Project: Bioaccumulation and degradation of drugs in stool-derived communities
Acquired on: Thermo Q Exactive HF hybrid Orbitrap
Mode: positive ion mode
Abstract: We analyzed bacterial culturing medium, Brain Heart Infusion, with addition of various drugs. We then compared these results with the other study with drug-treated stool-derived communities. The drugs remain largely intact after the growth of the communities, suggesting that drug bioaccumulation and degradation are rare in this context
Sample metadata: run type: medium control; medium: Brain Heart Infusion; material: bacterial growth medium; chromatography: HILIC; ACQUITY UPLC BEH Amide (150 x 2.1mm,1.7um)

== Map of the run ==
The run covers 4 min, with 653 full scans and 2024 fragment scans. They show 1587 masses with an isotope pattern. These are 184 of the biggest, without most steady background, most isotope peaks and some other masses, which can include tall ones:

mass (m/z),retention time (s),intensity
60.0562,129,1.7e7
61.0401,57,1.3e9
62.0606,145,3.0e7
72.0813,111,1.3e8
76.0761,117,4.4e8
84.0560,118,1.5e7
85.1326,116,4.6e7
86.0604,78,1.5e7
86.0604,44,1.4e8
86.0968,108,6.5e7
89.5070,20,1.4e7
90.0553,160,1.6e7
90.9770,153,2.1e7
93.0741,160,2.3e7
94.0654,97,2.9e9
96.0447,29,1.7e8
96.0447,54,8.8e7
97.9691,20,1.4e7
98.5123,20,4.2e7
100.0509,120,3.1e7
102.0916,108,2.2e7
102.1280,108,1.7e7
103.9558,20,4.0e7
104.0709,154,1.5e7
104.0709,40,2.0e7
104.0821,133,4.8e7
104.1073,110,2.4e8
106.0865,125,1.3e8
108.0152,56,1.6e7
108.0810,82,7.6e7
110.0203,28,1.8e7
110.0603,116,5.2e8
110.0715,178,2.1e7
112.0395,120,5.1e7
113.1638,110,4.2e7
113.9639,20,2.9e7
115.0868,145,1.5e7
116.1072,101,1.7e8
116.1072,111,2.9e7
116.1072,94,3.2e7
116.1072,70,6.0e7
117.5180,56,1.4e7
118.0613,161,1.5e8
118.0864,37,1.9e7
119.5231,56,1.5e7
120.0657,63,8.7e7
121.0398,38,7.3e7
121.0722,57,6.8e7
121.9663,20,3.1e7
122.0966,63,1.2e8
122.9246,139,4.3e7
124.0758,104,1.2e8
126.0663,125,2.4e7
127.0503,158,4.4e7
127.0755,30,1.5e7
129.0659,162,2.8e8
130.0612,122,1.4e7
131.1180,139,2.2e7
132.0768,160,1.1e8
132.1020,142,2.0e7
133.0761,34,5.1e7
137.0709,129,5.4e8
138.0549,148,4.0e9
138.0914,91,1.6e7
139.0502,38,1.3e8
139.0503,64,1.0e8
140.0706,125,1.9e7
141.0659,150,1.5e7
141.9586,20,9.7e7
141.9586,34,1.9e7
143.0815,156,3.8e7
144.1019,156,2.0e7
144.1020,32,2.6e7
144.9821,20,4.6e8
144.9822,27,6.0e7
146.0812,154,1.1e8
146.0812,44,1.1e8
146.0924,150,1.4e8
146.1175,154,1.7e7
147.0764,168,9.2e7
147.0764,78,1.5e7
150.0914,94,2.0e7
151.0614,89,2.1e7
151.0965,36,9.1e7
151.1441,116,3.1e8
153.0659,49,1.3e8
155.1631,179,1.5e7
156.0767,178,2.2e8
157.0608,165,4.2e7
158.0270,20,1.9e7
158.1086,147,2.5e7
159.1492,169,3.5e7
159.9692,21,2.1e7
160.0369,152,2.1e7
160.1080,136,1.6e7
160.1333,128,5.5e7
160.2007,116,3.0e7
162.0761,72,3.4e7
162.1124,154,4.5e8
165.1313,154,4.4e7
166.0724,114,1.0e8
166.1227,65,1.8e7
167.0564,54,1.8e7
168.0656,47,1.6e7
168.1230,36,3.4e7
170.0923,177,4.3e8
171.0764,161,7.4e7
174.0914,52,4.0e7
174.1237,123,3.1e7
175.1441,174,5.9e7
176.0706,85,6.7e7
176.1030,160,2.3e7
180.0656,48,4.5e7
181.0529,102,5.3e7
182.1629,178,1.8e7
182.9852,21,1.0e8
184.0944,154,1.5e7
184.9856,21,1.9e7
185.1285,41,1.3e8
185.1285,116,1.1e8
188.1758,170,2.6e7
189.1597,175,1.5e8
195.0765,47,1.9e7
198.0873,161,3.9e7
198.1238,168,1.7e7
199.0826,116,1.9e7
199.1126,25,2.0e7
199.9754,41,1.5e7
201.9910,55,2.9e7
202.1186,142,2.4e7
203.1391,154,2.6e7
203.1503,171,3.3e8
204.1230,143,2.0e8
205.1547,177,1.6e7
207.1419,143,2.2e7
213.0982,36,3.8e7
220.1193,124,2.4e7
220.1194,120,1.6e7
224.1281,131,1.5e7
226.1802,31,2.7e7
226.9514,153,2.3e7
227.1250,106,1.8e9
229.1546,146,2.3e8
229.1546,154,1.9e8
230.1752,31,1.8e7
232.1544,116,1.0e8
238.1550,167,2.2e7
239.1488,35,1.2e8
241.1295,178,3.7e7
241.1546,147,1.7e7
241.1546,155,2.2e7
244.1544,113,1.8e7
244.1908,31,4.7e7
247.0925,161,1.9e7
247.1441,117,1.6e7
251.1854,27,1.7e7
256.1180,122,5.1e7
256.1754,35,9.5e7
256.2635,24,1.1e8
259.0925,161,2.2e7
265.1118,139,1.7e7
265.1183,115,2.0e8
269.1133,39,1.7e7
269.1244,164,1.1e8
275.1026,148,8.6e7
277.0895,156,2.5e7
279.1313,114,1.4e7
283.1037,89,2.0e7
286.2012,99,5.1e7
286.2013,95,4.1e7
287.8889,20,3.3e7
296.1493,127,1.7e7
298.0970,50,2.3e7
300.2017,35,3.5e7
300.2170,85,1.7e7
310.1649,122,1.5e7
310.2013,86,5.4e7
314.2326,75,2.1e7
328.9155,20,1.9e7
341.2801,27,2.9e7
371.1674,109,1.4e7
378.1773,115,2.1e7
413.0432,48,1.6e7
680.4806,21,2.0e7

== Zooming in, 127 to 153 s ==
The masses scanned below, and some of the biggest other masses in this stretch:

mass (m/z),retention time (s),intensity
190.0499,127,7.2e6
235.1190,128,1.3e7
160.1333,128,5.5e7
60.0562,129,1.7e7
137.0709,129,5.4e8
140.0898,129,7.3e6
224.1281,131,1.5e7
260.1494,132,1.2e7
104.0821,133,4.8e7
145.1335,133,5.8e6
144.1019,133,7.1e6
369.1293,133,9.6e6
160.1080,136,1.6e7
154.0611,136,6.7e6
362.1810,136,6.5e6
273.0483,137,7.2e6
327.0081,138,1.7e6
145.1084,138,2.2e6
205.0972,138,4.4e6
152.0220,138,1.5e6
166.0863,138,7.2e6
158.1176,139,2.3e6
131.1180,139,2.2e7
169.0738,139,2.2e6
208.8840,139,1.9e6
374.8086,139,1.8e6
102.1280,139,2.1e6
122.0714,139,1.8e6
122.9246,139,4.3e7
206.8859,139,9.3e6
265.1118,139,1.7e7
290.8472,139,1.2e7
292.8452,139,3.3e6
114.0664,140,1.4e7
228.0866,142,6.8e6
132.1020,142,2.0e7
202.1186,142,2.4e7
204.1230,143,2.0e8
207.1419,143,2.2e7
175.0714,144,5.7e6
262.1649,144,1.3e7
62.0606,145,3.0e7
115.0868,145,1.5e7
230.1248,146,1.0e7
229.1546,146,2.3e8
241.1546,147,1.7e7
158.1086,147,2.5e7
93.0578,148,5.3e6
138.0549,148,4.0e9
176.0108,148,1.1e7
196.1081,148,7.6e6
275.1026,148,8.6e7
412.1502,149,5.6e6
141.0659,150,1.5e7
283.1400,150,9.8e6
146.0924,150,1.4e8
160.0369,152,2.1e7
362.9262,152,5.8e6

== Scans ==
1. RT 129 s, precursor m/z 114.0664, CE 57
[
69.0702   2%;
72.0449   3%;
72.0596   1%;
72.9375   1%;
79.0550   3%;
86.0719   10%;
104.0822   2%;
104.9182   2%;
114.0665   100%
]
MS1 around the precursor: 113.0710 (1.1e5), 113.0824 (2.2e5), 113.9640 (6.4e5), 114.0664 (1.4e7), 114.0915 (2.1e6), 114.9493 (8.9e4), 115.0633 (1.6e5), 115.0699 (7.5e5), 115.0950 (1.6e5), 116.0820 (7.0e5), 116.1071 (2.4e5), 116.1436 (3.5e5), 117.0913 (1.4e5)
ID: Composition C4H8N3O+; not identified further. Estimated probability 1.00.
Peak formulas, by exact mass:
114.0665 = C4H8N3O+ precursor
86.0719 = C3H8N3+ loss of CO
72.0449 = C3H6NO+ loss of CH2N2
Chance of each structure:
Creatine, CN(CC(=O)O)C(=N)N as [M+H-H2O]+, p=0.26
Creatinine, CN1CC(=O)NC1=N as [M+H]+, p=0.16
none of these, p=0.58

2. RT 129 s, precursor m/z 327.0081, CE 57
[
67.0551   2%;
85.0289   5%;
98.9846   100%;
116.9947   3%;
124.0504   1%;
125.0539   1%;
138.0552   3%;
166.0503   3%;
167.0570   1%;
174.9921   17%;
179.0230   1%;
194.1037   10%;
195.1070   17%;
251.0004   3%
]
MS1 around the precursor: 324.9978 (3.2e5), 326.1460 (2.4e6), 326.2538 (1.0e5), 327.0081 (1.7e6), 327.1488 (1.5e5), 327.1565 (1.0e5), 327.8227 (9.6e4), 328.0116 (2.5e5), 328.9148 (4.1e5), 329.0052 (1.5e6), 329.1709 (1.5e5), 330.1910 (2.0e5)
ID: Tentative composition C9H19Cl3O4P+.

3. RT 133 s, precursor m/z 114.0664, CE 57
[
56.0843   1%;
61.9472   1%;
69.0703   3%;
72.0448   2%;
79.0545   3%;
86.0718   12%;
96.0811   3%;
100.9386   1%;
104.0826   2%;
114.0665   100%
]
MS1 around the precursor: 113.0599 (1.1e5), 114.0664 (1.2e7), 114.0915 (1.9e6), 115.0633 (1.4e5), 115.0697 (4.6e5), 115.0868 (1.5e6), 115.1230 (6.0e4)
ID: [M+H]+ of C4H7N3O; a weak lead is Creatinine, CN1CC(=O)NC1=N or something close to it.

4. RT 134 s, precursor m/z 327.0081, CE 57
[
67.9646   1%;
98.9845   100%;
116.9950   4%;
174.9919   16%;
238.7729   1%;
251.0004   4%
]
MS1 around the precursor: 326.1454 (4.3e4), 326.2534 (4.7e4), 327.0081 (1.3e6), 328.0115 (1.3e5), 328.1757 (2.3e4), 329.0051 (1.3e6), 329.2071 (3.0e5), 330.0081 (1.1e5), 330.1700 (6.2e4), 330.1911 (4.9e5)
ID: Tentative composition C9H19Cl3O4P+. Estimated probability 0.88. Class: Organic phosphoric acids and derivatives.

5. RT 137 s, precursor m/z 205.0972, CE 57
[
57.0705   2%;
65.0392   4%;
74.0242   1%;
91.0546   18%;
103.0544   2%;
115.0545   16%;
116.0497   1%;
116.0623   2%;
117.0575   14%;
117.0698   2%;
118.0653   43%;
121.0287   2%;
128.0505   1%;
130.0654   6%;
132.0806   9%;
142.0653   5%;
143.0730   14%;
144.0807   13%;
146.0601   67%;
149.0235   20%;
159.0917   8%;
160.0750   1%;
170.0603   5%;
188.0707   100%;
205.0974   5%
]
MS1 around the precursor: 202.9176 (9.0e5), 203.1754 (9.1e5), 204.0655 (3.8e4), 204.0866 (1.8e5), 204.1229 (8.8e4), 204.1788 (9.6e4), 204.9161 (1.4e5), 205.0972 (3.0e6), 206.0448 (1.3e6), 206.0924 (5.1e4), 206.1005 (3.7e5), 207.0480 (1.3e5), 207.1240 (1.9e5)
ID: Neutral formula C11H12N2O2 ([M+H]+); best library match Tryptophan, SMILES NC(Cc1c[nH]c2ccccc12)C(=O)O. Compound class: Indoles and derivatives.
Peak formulas, by exact mass:
205.0974 = C11H13N2O2+ precursor
188.0707 = C11H10NO2+ loss of NH3
170.0603 = C11H8NO+ loss of H2O + NH3
159.0917 = C10H11N2+ tryptophan immonium
146.0601 = C9H8NO+ loss of C2H5NO
144.0807 = C10H10N+ loss of CH3NO2
143.0730 = C10H9N+•
142.0653 = C10H8N+ loss of CH5NO2
132.0806 = C9H10N+ from *Cc1c[nH]c2ccccc12
130.0654 = C9H8N+ indolylmethyl (quinolinium)
118.0653 = C8H8N+ from *c1c[nH]c2ccccc12
117.0698 = C9H9+ loss of C2H4N2O2
117.0575 = C8H7N+•
115.0545 = C9H7+ loss of C2H6N2O2
91.0546 = C7H7+
74.0242 = C2H4NO2+

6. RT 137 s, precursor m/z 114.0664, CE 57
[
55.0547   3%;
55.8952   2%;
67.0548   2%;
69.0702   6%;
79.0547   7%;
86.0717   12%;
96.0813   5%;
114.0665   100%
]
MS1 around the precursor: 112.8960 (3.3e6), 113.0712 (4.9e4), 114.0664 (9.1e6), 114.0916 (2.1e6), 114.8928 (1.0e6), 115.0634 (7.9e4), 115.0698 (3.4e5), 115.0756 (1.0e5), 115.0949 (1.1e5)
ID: [M+H]+ of C4H7N3O; a weak lead is Creatinine, CN1CC(=O)NC1=N or something close to it.

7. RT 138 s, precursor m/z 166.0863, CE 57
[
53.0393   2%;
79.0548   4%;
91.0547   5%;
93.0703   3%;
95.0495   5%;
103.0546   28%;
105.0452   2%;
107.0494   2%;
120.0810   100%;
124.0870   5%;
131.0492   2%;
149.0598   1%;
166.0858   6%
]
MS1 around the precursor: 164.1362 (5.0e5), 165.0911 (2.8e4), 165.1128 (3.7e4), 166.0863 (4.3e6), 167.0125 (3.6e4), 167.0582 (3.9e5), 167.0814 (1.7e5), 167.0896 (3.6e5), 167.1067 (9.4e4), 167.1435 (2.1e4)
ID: [M+H]+ of Phenylalanine (C9H11NO2); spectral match. NC(Cc1ccccc1)C(=O)O. Class: Carboxylic acids and derivatives.
Peak formulas, by exact mass:
166.0858 = C9H12NO2+ precursor
120.0810 = C8H10N+ loss of CH2O2
107.0494 = C7H7O+ loss of C2H5NO
103.0546 = C8H7+ loss of CH5NO2
95.0495 = C6H7O+ loss of C3H5NO
93.0703 = C7H9+ loss of C2H3NO2
91.0547 = C7H7+ loss of C2H5NO2
79.0548 = C6H7+ loss of C3H5NO2
53.0393 = C4H5+

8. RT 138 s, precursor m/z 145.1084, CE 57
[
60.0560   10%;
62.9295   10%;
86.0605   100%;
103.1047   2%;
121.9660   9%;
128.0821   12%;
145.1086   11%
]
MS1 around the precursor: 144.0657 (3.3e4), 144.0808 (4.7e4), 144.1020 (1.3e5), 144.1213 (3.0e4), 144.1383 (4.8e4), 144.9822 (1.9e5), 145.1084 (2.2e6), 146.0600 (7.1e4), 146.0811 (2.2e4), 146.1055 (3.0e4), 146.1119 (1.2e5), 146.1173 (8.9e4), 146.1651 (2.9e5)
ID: Likely 4-guanidinobutanamide, NC(=O)CCCN=C(N)N (C5H12N4O, [M+H]+). Estimated probability 0.81.
Peak formulas, by exact mass:
145.1086 = C5H13N4O+ precursor
128.0821 = C5H10N3O+ loss of NH3
86.0605 = C4H8NO+ from *CCCC(N)=O
Chance of each structure for C5H12N4O [M+H]+:
4-guanidinobutanamide, NC(=O)CCCN=C(N)N, p=0.81
none of these, p=0.19

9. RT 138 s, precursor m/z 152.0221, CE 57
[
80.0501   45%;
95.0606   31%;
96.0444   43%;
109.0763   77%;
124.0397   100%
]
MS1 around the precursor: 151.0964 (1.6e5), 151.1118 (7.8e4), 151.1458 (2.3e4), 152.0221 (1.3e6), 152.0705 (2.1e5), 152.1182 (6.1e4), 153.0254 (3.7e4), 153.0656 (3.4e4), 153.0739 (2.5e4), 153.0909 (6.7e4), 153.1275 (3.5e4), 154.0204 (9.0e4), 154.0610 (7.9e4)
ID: Composition C4H7KN3O+; not identified further. Another ion of the same compound would help confirm this.

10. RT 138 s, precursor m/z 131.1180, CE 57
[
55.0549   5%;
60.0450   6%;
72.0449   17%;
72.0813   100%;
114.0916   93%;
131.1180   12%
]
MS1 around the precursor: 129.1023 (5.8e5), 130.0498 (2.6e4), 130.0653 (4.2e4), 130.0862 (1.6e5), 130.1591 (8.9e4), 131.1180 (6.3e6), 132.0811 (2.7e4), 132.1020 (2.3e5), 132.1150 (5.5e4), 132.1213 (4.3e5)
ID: Neutral formula C6H14N2O ([M+H]+); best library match N-acetylputrescine, SMILES CC(=O)NCCCCN. Compound class: Carboximidic acids and derivatives.
Peak formulas, by exact mass:
131.1180 = C6H15N2O+ precursor
114.0916 = C6H12NO+ loss of NH3
72.0813 = C4H10N+ from *CCCCN
72.0449 = C3H6NO+ loss of C3H9N
60.0450 = C2H6NO+ loss of C4H9N
55.0549 = C4H7+ loss of C2H8N2O

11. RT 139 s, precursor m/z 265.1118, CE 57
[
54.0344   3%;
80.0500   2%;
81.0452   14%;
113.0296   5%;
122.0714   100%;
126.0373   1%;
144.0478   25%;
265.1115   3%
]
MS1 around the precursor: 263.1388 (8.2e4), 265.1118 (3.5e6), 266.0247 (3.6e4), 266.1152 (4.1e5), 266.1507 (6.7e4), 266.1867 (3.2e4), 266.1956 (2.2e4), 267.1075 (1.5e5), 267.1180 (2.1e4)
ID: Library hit: Thiamine; C12H17N4OS; [M]+; OCCc1sc[n+](Cc2cnc(C)[nH]c2=N)c1C. Belongs to Organoheterocyclic compounds / Diazines.
Peak formulas, by exact mass:
265.1115 = C12H17N4OS+ precursor
144.0478 = C6H10NOS+
126.0373 = C6H8NS+
122.0714 = C6H8N3+ from *Cc1cnc(C)[nH]c1=N
81.0452 = C4H5N2+
80.0500 = C5H6N+
54.0344 = C3H4N+

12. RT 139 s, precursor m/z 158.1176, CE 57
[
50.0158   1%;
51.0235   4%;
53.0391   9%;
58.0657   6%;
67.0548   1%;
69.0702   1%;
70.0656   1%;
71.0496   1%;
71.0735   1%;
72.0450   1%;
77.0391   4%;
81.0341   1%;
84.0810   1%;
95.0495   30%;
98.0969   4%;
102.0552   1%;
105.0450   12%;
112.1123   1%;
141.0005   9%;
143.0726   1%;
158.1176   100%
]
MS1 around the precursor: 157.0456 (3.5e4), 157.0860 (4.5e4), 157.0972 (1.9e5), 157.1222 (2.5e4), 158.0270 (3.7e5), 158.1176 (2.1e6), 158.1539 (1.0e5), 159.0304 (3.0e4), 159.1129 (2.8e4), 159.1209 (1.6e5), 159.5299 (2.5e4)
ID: Likely formula C8H15NO2 ([M+H]+, ion C8H16NO2+). Estimated probability 0.71.
Peak formulas, by exact mass:
158.1176 = C8H16NO2+ precursor
112.1123 = C7H14N+ loss of CH2O2
102.0552 = C4H8NO2+ loss of C4H8
98.0969 = C6H12N+ loss of C2H4O2
95.0495 = C6H7O+
77.0391 = C6H5+
67.0548 = C5H7+ loss of C3H9NO2
58.0657 = C3H8N+
53.0391 = C4H5+
51.0235 = C4H3+

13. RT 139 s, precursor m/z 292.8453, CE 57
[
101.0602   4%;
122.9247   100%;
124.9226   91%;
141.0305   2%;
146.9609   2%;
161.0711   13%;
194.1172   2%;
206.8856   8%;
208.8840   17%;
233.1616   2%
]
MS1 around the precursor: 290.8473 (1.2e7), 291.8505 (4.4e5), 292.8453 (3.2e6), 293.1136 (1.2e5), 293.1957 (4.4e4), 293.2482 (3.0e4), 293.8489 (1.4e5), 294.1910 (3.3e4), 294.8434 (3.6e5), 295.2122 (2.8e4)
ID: Reads as inorganic or metal-containing ion. Estimated probability 0.80.

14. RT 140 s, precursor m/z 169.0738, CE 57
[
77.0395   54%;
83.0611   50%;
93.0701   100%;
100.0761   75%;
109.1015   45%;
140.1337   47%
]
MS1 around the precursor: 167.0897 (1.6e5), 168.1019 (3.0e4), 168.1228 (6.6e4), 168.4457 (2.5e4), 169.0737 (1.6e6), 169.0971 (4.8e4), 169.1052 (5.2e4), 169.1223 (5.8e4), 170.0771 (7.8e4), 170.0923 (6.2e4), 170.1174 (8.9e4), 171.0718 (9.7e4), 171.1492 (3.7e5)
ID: Comes out with scan 10, and the two masses fit one molecule, C6H14N2O, as [M+H]+ there and [M+K]+ here. So this ion is probably C6H14KN2O+.

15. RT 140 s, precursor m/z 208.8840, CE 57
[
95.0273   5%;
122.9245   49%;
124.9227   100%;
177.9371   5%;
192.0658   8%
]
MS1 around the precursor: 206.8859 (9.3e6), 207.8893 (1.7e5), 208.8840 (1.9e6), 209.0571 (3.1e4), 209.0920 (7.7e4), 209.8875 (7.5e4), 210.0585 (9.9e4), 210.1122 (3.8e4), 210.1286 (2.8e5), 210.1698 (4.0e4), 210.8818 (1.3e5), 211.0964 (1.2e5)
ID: Reads as inorganic or metal-containing ion. Estimated probability 0.65.

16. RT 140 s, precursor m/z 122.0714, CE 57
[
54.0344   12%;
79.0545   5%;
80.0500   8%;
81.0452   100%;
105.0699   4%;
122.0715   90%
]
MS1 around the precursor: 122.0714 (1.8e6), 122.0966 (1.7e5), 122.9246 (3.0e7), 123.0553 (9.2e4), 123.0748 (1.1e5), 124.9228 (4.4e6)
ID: Elutes with scan 11, whose fragments include this mass, so it may be a piece broken off in the ion source. Without that clue: Composition C6H8N3+; not identified further. Estimated probability 1.00.
Peak formulas, by exact mass:
122.0715 = C6H8N3+ precursor
81.0452 = C4H5N2+ loss of C2H3N
80.0500 = C5H6N+ loss of CH2N2
54.0344 = C3H4N+ loss of C3H4N2

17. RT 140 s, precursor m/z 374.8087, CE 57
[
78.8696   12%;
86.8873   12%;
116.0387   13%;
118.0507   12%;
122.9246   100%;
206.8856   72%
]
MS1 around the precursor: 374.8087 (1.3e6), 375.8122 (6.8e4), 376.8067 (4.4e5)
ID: Reads as inorganic or metal-containing ion. Estimated probability 0.65.

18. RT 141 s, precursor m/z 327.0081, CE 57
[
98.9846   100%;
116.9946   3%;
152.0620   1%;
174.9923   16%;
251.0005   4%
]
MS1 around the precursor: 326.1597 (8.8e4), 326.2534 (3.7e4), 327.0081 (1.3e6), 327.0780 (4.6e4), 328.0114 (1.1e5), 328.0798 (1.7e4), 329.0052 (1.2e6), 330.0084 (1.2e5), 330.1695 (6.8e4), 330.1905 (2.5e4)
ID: Tentative composition C9H19Cl3O4P+.

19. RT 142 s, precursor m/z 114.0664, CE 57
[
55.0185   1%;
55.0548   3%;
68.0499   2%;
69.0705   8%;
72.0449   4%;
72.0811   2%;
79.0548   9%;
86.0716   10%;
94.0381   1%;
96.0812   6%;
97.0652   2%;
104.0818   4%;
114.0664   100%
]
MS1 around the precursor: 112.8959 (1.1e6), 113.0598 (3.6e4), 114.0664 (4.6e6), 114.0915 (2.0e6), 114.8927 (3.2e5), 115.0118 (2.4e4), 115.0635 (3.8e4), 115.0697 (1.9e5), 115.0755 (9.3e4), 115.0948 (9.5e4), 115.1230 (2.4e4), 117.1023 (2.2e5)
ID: [M+H]+ of C4H7N3O; best candidate, uncertain: Creatinine, CN1CC(=O)NC1=N.

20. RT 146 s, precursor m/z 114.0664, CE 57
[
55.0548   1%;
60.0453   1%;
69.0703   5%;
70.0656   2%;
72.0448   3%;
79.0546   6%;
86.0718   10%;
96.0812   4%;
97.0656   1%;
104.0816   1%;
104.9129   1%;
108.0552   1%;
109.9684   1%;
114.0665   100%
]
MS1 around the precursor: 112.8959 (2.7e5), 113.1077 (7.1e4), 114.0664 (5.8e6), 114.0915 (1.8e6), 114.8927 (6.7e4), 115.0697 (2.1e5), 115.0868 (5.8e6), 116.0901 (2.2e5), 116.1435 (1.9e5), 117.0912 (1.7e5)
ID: [M+H]+ of C4H7N3O; best candidate, uncertain: Creatinine, CN1CC(=O)NC1=N.

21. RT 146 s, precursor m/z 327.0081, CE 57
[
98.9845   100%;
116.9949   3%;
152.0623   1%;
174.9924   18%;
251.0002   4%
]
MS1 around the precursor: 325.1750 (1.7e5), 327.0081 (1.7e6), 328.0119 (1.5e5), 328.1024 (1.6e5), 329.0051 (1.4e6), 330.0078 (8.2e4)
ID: Tentative composition C9H19Cl3O4P+.

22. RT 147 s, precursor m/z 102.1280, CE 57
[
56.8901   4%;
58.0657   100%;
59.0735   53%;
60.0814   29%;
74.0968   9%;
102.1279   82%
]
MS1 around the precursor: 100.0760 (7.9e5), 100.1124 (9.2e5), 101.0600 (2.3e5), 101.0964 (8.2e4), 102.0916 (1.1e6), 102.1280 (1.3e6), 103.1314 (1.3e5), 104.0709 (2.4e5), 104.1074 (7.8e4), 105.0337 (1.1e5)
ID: Likely formula C6H15N ([M+H]+, ion C6H16N+). Estimated probability 0.78. Class: Organonitrogen compounds.
Peak formulas, by exact mass:
102.1279 = C6H16N+ precursor
74.0968 = C4H12N+ loss of C2H4
60.0814 = C3H10N+ loss of C3H6
58.0657 = C3H8N+ loss of C3H8

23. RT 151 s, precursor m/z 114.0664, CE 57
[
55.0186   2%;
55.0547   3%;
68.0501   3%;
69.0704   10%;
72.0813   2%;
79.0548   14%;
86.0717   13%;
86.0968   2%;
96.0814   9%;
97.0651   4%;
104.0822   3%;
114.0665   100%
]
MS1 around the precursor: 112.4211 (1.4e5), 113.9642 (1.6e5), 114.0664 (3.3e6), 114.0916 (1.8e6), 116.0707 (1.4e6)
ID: Composition C4H8N3O+; not identified further. A better scan would help confirm this.

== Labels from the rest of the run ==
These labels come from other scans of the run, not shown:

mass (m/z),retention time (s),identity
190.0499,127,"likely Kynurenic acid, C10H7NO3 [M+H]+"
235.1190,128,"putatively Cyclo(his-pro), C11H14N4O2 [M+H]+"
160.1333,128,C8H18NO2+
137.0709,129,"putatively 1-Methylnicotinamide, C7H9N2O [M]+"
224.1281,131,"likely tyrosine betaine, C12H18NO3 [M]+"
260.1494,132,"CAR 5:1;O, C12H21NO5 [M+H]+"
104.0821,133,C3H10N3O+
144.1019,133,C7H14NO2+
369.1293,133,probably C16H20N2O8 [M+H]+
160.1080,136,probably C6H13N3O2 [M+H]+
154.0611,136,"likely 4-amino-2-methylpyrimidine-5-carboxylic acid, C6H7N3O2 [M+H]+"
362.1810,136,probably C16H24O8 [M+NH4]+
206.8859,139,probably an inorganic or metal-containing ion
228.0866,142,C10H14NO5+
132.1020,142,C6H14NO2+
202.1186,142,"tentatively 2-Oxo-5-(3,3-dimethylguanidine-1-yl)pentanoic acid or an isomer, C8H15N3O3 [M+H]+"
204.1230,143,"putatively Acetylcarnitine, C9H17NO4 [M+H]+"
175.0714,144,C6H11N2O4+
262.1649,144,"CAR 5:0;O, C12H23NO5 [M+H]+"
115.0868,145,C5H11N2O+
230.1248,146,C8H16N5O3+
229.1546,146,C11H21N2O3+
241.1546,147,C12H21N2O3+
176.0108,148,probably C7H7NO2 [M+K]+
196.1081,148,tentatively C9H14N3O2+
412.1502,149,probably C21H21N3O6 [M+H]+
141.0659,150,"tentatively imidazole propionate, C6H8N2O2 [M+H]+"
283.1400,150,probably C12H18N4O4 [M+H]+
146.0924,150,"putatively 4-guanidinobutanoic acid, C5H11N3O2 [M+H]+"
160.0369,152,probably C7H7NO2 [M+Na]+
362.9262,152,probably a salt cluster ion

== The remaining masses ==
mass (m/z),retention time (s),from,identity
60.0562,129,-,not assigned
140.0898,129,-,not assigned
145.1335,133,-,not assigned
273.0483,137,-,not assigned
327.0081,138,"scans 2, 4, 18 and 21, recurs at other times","tentatively C9H19Cl3O4P+ (perhaps background, or a peak's tail)"
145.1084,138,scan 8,"likely 4-guanidinobutanamide, C5H12N4O [M+H]+"
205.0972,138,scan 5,"putatively Tryptophan, C11H12N2O2 [M+H]+"
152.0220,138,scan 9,probably C4H7KN3O+
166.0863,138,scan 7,"putatively Phenylalanine, C9H11NO2 [M+H]+"
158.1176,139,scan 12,probably C8H15NO2 [M+H]+
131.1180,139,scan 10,"putatively N-acetylputrescine, C6H14N2O [M+H]+"
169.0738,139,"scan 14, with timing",probably [M+K]+ of the molecule that gives 131.1180 (putatively N-acetylputrescine)
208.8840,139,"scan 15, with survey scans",probably an isotope peak of 206.8859
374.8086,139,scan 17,probably an inorganic or metal-containing ion
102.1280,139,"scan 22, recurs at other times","probably C6H15N [M+H]+ (perhaps background, or a peak's tail)"
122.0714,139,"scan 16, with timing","C6H8N3+, probably an in-source fragment of the molecule that gives 265.1118 (putatively Thiamine)"
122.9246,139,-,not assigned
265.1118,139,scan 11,"putatively Thiamine, C12H17N4OS [M]+"
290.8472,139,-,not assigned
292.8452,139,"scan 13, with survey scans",probably an isotope peak of 290.8472
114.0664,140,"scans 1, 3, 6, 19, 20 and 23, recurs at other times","tentatively Creatinine or an isomer, C4H7N3O [M+H]+ (perhaps background, or a peak's tail)"
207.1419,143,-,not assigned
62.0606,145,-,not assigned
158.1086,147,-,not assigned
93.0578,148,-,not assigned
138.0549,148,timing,probably [M+H]+ of the molecule that gives 176.0108 (C7H7NO2)
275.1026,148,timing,probably [2M+H]+ of the molecule that gives 176.0108 (C7H7NO2)

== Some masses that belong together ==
- At 139 s, 2 masses probably come from one molecule, putatively N-acetylputrescine (C6H14N2O): 131.1180 [M+H]+ and 169.0738 [M+K]+.
- At 139 s, 2 masses probably come from one molecule, putatively Thiamine (C12H17N4OS): 265.1118 [M]+ and 122.0714 fragment.
- At 148 s, 3 masses probably come from one molecule, C7H7NO2: 176.0108 [M+K]+, 138.0549 [M+H]+ and 275.1026 [2M+H]+.